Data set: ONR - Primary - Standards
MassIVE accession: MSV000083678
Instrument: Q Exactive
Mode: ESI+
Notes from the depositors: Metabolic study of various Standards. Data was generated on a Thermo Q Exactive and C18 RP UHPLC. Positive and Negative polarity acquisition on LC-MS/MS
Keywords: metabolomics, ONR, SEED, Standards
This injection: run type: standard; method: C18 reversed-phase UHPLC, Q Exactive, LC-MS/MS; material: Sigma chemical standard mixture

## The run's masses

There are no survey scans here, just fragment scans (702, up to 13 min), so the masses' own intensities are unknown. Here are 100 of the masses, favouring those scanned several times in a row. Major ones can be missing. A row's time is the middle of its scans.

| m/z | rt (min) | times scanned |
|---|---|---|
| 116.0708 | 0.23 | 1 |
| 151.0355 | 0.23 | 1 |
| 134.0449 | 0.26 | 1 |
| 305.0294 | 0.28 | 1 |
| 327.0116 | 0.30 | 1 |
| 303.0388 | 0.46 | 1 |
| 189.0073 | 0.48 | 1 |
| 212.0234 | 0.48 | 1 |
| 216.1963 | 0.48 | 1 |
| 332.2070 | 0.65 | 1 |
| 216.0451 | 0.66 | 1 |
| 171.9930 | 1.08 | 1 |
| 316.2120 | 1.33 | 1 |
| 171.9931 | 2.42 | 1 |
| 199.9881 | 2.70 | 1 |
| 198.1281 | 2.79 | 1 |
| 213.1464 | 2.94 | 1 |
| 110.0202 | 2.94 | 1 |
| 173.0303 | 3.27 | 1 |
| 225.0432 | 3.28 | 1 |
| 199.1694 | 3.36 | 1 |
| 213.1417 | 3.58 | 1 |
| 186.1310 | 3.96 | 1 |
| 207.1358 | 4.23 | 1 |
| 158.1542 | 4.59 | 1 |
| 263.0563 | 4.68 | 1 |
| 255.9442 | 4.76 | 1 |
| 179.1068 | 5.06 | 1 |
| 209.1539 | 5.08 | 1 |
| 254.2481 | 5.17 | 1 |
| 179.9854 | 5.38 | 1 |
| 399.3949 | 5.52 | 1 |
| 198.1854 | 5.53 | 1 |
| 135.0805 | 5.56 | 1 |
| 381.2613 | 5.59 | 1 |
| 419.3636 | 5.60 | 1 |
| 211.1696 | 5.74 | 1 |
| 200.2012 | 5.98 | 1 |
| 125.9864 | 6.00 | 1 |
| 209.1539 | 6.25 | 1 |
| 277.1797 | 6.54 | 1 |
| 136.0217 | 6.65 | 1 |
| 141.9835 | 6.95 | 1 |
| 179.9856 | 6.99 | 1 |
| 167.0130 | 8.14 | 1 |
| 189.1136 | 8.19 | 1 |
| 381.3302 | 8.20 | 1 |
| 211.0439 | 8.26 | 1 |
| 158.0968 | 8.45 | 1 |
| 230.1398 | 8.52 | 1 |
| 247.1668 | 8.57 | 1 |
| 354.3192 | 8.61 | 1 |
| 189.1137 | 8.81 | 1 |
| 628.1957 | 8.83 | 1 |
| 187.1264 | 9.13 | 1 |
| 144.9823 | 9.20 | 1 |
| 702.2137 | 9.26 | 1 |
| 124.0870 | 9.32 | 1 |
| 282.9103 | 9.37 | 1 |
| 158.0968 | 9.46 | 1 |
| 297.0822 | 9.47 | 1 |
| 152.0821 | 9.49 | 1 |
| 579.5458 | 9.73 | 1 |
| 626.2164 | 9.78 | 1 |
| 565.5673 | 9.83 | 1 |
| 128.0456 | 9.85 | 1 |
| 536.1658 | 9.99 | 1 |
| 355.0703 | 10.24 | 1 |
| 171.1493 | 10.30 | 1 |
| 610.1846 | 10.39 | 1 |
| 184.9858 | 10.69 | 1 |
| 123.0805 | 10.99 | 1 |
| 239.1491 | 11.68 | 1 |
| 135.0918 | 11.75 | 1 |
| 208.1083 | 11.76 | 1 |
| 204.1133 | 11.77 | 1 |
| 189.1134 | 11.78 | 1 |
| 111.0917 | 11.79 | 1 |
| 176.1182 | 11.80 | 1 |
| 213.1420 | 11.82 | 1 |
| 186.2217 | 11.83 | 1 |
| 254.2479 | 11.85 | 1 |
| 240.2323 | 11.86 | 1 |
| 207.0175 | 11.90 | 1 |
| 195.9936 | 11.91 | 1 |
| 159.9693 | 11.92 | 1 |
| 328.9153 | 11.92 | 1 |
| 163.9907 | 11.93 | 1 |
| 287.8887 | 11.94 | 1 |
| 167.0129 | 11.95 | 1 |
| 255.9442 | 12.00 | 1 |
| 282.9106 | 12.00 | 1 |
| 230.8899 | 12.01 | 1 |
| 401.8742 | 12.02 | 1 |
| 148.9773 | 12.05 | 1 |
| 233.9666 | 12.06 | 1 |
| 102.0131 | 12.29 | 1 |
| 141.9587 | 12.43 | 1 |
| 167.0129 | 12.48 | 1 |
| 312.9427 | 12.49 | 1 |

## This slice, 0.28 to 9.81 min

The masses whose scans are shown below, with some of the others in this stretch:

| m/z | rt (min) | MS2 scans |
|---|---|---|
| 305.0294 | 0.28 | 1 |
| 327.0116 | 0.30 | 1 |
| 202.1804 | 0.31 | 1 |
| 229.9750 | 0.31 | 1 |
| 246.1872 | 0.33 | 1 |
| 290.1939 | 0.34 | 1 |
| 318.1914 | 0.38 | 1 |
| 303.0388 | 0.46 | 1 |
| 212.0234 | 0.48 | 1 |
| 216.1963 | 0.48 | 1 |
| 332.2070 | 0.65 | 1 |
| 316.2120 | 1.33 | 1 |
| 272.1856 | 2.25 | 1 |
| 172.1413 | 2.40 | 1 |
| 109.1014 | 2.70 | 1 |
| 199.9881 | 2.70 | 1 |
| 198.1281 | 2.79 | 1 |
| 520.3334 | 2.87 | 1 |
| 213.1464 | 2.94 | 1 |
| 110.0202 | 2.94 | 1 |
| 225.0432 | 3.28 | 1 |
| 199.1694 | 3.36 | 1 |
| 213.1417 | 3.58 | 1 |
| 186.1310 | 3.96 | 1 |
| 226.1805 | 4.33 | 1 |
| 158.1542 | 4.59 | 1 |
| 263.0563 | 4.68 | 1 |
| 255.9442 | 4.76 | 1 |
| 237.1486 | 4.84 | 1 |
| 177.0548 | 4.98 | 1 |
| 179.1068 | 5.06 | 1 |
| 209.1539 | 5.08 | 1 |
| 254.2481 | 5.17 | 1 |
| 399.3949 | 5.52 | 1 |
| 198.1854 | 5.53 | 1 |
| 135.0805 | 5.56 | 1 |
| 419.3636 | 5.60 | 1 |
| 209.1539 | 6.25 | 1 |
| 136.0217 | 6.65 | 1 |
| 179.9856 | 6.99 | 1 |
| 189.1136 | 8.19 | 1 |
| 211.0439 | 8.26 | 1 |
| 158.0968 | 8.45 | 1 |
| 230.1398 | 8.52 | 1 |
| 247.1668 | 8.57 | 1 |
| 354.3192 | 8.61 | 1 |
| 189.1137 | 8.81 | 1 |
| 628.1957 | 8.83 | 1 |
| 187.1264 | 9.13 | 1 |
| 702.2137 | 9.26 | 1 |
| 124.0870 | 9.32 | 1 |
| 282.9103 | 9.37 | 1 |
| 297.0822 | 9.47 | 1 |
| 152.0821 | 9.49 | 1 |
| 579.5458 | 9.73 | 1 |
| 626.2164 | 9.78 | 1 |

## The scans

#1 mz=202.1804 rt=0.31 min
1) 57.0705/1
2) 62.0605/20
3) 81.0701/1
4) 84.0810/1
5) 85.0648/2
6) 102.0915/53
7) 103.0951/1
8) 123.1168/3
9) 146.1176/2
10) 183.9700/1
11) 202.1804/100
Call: [M+H]+ of C11H23NO2, probably 4-Hydroxy-1-(2-hydroxyethyl)-2,2,6,6-tetramethylpiperidine, CC1(C)CC(O)CC(C)(C)N1CCO. Estimated probability 0.78.
Peak formulas, by exact mass:
- 62.0605 C2H8NO+
- 85.0648 C5H9O+
- 102.0915 C5H12NO+
- 123.1168 C9H15+
- 202.1804 C11H24NO2+ precursor
Chance of each structure for C11H23NO2 [M+H]+:
- 0.78 4-Hydroxy-1-(2-hydroxyethyl)-2,2,6,6-tetramethylpiperidine, CC1(C)CC(O)CC(C)(C)N1CCO
- 0.04 1-(2-hydroxyethyl)-2,2,5,6-tetramethylpiperidin-4-ol, CC1C(O)CC(C)(C)N(CCO)C1C
- 0.04 1-(2-hydroxyethyl)-2,2,5,5-tetramethylpiperidin-4-ol, CC1(C)CN(CCO)C(C)(C)CC1O
- 0.14 not listed

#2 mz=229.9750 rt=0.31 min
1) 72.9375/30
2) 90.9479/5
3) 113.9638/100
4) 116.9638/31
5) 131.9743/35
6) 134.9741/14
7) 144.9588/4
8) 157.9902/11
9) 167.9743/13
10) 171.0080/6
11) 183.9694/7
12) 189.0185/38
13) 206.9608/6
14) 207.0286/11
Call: Likely inorganic or metal-containing ion. Estimated probability 0.80.

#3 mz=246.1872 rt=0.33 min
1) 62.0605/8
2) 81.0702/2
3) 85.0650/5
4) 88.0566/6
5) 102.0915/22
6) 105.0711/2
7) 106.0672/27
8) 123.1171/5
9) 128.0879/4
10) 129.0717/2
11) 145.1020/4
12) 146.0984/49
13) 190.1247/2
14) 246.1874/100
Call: No confident match or formula.

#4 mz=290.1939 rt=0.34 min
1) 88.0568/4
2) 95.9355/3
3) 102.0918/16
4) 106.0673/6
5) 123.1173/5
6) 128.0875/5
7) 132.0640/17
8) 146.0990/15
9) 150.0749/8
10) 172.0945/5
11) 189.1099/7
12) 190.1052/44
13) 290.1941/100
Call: No annotation.

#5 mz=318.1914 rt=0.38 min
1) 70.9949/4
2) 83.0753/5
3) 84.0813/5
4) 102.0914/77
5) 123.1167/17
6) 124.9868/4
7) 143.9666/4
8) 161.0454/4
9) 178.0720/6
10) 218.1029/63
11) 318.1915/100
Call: Ion C15H28NO6+; neutral C15H27NO6, RDBE 3; structure open.
Peak formulas, by exact mass:
- 84.0813 C5H10N+
- 102.0914 C5H12NO+
- 123.1167 C9H15+
- 161.0454 C6H9O5+
- 178.0720 C6H12NO5+
- 218.1029 C9H16NO5+
- 318.1915 C15H28NO6+ precursor

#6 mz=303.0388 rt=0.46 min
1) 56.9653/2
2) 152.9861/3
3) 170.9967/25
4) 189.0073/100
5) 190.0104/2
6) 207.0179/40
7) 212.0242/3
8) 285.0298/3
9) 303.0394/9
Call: Ranked ion formulas (unconfirmed): C8H17O8P2+, score 0.40. Neutral losses: C5H8O4 to 170.9967.

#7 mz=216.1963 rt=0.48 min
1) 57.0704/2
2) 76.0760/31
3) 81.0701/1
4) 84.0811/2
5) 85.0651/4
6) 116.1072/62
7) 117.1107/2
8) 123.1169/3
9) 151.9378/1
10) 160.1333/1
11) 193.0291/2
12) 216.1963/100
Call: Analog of 4-Hydroxy-1-(2-hydroxyethyl)-2,2,6,6-tetramethylpiperidine (CC1(C)CC(O)CC(C)(C)N1CCO); mass difference +14.0157, +CH2. Formula C12H25NO2, [M+H]+. The link is tentative.
Peak formulas, by exact mass:
- 57.0704 C4H9+
- 76.0760 C3H10NO+
- 81.0701 C6H9+
- 84.0811 C5H10N+
- 85.0651 C5H9O+
- 116.1072 C6H14NO+
- 123.1169 C9H15+
- 216.1963 C12H26NO2+ precursor

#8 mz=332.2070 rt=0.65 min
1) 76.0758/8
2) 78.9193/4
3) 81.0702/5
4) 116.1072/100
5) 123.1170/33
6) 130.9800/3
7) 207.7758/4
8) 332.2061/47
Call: Ranked ion formulas (unconfirmed): C16H30NO6+, score 0.79. Assuming C16H30NO6+: fragment formulas: 123.1170 C9H15+, 116.1072 C6H14NO+, 81.0702 C6H9+, 76.0758 C3H10NO+.

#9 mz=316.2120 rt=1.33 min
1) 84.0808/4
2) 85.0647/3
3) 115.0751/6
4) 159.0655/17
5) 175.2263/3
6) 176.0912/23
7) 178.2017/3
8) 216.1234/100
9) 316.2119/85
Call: C16H30NO5+; most likely C16H29NO5 as [M+H]+. No structure assigned. Estimated probability 0.97.
Peak formulas, by exact mass:
- 84.0808 C5H10N+
- 115.0751 C6H11O2+
- 159.0655 C7H11O4+
- 176.0912 C7H14NO4+
- 216.1234 C10H18NO4+
- 316.2119 C16H30NO5+ precursor
Chance of each structure for C16H29NO5 [M+H]+:
- 0.54 COC(=O)CCC(=O)OCCN1C(C)(C)CC(O)CC1(C)C
- 0.06 C=C(CC(=O)OC)OOCCN1C(C)(C)CC(O)CC1(C)C
- 0.03 COC(=O)CCC(=O)OCCN1C(C)(C)CCC(O)C1(C)C
- 0.37 not listed

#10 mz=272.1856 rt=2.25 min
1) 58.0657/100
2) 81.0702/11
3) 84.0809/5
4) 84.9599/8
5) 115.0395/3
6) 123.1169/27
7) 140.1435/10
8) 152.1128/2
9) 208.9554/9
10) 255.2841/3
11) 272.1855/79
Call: C14H26NO4+; most likely C14H25NO4 as [M+H]+. No structure assigned. Estimated probability 0.97. Likely class: Fatty Acyls.
Peak formulas, by exact mass:
- 58.0657 C3H8N+
- 81.0702 C6H9+
- 84.0809 C5H10N+
- 123.1169 C9H15+
- 140.1435 C9H18N+
- 272.1855 C14H26NO4+ precursor
Chance of each structure for C14H25NO4 [M+H]+:
- 0.25 COC(=O)CCC(=O)OC1CC(C)(C)NC(C)(C)C1
- 0.23 CC1(C)CC(OC(=O)CCCC(=O)O)CC(C)(C)N1
- 0.04 CC(CC(=O)OC1CC(C)(C)NC(C)(C)C1)C(=O)O
- 0.48 not listed

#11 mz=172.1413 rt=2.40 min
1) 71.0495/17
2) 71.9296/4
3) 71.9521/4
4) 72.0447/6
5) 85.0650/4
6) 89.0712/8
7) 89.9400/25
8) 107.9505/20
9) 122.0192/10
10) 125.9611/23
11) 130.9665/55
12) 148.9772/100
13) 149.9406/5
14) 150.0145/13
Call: Ion formula C10H19O2+; adduct and structure open. The selected precursor is its M+1 isotope peak.

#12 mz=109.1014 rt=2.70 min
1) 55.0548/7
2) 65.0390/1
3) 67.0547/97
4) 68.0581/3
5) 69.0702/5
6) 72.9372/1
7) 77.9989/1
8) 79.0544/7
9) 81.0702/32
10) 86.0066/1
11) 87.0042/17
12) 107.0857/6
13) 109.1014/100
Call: Ion formula C8H13+; adduct and structure open. Estimated probability 1.00.
Peak formulas, by exact mass:
- 55.0548 C4H7+ (C4H6 lost)
- 67.0547 C5H7+ (C3H6 lost)
- 69.0702 C5H9+ (C3H4 lost)
- 79.0544 C6H7+ (C2H6 lost)
- 81.0702 C6H9+ (C2H4 lost)
- 109.1014 C8H13+ precursor

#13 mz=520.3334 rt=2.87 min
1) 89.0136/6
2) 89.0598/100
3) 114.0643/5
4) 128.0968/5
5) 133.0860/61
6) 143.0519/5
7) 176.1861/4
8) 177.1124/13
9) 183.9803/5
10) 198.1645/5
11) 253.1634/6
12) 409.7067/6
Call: undecaethylene glycol, OCCOCCOCCOCCOCCOCCOCCOCCOCCOCCOCCO; C22H46O12, [M+NH4]+. No standard was run. Estimated probability 0.93. Likely class: Organooxygen compounds.
Peak formulas, by exact mass:
- 89.0598 C4H9O2+ (*CCOCCO)
- 133.0860 C6H13O3+ (*CCOCCOCCO)
- 177.1124 C8H17O4+ (*CCOCCOCCOCCO)
Chance of each structure for C22H46O12 [M+NH4]+:
- 0.93 undecaethylene glycol, OCCOCCOCCOCCOCCOCCOCCOCCOCCOCCOCCO
- 0.07 not listed

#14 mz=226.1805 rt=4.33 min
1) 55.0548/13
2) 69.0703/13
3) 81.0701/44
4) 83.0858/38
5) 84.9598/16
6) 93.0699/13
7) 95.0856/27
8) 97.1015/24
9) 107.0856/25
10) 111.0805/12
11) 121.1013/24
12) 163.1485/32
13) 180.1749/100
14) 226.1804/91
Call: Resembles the [M+H-H2O]+ spectrum of FA 13:1;O2 (m/z 227.1642); the precursor differs by +HN -O. Ion formula C13H24NO2+. Reads as O replaced by NH (such as acid to amide). Treat the relationship as a lead only.
Peak formulas, by exact mass:
- 55.0548 C4H7+
- 69.0703 C5H9+
- 81.0701 C6H9+
- 83.0858 C6H11+
- 93.0699 C7H9+
- 95.0856 C7H11+
- 97.1015 C7H13+
- 107.0856 C8H11+
- 111.0805 C7H11O+
- 121.1013 C9H13+
- 163.1485 C12H19+ (CH5NO2 lost)
- 180.1749 C12H22N+ (CH2O2 lost)
- 226.1804 C13H24NO2+ precursor

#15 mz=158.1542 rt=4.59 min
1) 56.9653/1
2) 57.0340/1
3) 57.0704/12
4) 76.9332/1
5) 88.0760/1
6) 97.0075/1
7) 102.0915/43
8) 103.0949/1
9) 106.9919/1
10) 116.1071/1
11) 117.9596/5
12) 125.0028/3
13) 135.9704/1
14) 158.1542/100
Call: C9H20NO+; most likely C9H19NO as [M+H]+. No structure assigned. Estimated probability 0.96.
Peak formulas, by exact mass:
- 57.0704 C4H9+
- 102.0915 C5H12NO+ (C4H8 lost)
- 158.1542 C9H20NO+ precursor

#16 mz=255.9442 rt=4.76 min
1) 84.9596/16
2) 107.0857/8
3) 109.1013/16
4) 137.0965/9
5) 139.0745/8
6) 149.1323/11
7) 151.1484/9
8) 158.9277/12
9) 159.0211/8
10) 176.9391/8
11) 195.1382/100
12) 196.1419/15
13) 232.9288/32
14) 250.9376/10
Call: Likely inorganic or metal-containing ion. Estimated probability 0.80.

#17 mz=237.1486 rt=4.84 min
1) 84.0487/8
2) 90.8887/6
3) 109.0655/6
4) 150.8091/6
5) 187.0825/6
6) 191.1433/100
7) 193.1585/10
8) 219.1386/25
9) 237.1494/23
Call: C14H21O3+; most likely C14H20O3 as [M+H]+. No structure assigned. Estimated probability 0.92.
Peak formulas, by exact mass:
- 109.0655 C7H9O+
- 191.1433 C13H19O+ (CH2O2 lost)
- 193.1585 C13H21O+ (CO2 lost)
- 219.1386 C14H19O2+ (H2O lost)
- 237.1494 C14H21O3+ precursor

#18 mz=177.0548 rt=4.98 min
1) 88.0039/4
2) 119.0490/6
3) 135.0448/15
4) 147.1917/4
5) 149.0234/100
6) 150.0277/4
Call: Ion formula C10H9O3+; adduct and structure open. Estimated probability 0.96.
Peak formulas, by exact mass:
- 119.0490 C8H7O+ (C2H2O2 lost)
- 135.0448 C8H7O2+ (C2H2O lost)
- 149.0234 C8H5O3+ (C2H4 lost)

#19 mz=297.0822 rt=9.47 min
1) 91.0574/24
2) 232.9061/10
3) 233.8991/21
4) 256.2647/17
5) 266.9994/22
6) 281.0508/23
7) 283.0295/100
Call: Reads as iron adduct ion (FeC10H25O4S+). Estimated probability 0.68.

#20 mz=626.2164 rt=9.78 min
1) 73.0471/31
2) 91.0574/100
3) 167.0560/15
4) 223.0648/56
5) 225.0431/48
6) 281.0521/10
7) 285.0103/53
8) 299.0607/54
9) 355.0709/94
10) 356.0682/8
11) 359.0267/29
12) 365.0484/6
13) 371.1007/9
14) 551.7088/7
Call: Likely siloxane background ion. Estimated probability 0.95.

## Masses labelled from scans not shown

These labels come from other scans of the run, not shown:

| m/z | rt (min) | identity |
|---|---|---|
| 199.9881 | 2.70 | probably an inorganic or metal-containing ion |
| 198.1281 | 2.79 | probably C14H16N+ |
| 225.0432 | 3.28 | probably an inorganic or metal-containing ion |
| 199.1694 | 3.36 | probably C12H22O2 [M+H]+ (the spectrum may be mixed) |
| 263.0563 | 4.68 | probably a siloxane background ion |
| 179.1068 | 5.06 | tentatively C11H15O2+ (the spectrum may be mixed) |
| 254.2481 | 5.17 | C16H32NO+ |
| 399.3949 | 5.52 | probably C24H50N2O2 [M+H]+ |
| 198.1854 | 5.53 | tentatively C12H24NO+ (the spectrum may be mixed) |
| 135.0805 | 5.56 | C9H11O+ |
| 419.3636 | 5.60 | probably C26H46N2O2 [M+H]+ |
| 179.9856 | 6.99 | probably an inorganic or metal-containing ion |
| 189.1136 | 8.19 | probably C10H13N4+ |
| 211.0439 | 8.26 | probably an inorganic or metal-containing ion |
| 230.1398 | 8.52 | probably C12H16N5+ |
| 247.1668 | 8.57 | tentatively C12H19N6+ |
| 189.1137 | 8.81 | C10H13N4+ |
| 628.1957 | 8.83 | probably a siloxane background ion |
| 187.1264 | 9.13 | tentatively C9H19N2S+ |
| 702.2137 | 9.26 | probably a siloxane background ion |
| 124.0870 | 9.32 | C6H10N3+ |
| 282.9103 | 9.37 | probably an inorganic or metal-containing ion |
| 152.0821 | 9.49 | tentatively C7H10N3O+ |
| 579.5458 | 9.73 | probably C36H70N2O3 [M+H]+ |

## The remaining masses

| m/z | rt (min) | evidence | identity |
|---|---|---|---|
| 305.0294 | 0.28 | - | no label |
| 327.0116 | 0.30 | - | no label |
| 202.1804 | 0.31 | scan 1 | likely 4-Hydroxy-1-(2-hydroxyethyl)-2,2,6,6-tetramethylpiperidine, C11H23NO2 [M+H]+, usually a lab contaminant |
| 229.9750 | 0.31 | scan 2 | probably an inorganic or metal-containing ion |
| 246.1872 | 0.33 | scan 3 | no label |
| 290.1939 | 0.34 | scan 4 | no label |
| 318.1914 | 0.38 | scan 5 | C15H28NO6+ |
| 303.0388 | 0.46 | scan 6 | no label |
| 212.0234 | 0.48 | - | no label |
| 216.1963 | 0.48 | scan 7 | probably C12H25NO2 [M+H]+ |
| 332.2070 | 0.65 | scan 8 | no label |
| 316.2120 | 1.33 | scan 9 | probably C16H29NO5 [M+H]+ |
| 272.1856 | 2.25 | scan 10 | probably C14H25NO4 [M+H]+ |
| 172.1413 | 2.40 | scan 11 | perhaps an isotope peak of C10H19O2+ |
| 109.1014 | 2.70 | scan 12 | C8H13+ |
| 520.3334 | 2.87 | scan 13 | undecaethylene glycol, C22H46O12 [M+NH4]+, usually a lab contaminant |
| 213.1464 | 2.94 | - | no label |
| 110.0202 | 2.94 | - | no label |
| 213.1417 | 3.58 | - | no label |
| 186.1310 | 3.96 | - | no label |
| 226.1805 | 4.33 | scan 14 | C13H24NO2+ |
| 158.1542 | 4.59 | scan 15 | probably C9H19NO [M+H]+ |
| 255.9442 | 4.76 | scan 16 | probably an inorganic or metal-containing ion |
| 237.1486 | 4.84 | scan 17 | probably C14H20O3 [M+H]+ |
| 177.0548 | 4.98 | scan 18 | C10H9O3+ |
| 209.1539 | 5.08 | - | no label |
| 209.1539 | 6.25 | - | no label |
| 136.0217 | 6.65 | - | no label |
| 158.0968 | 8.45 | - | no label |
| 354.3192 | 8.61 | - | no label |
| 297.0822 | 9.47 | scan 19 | probably an iron adduct ion |
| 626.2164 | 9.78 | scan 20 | probably a siloxane background ion |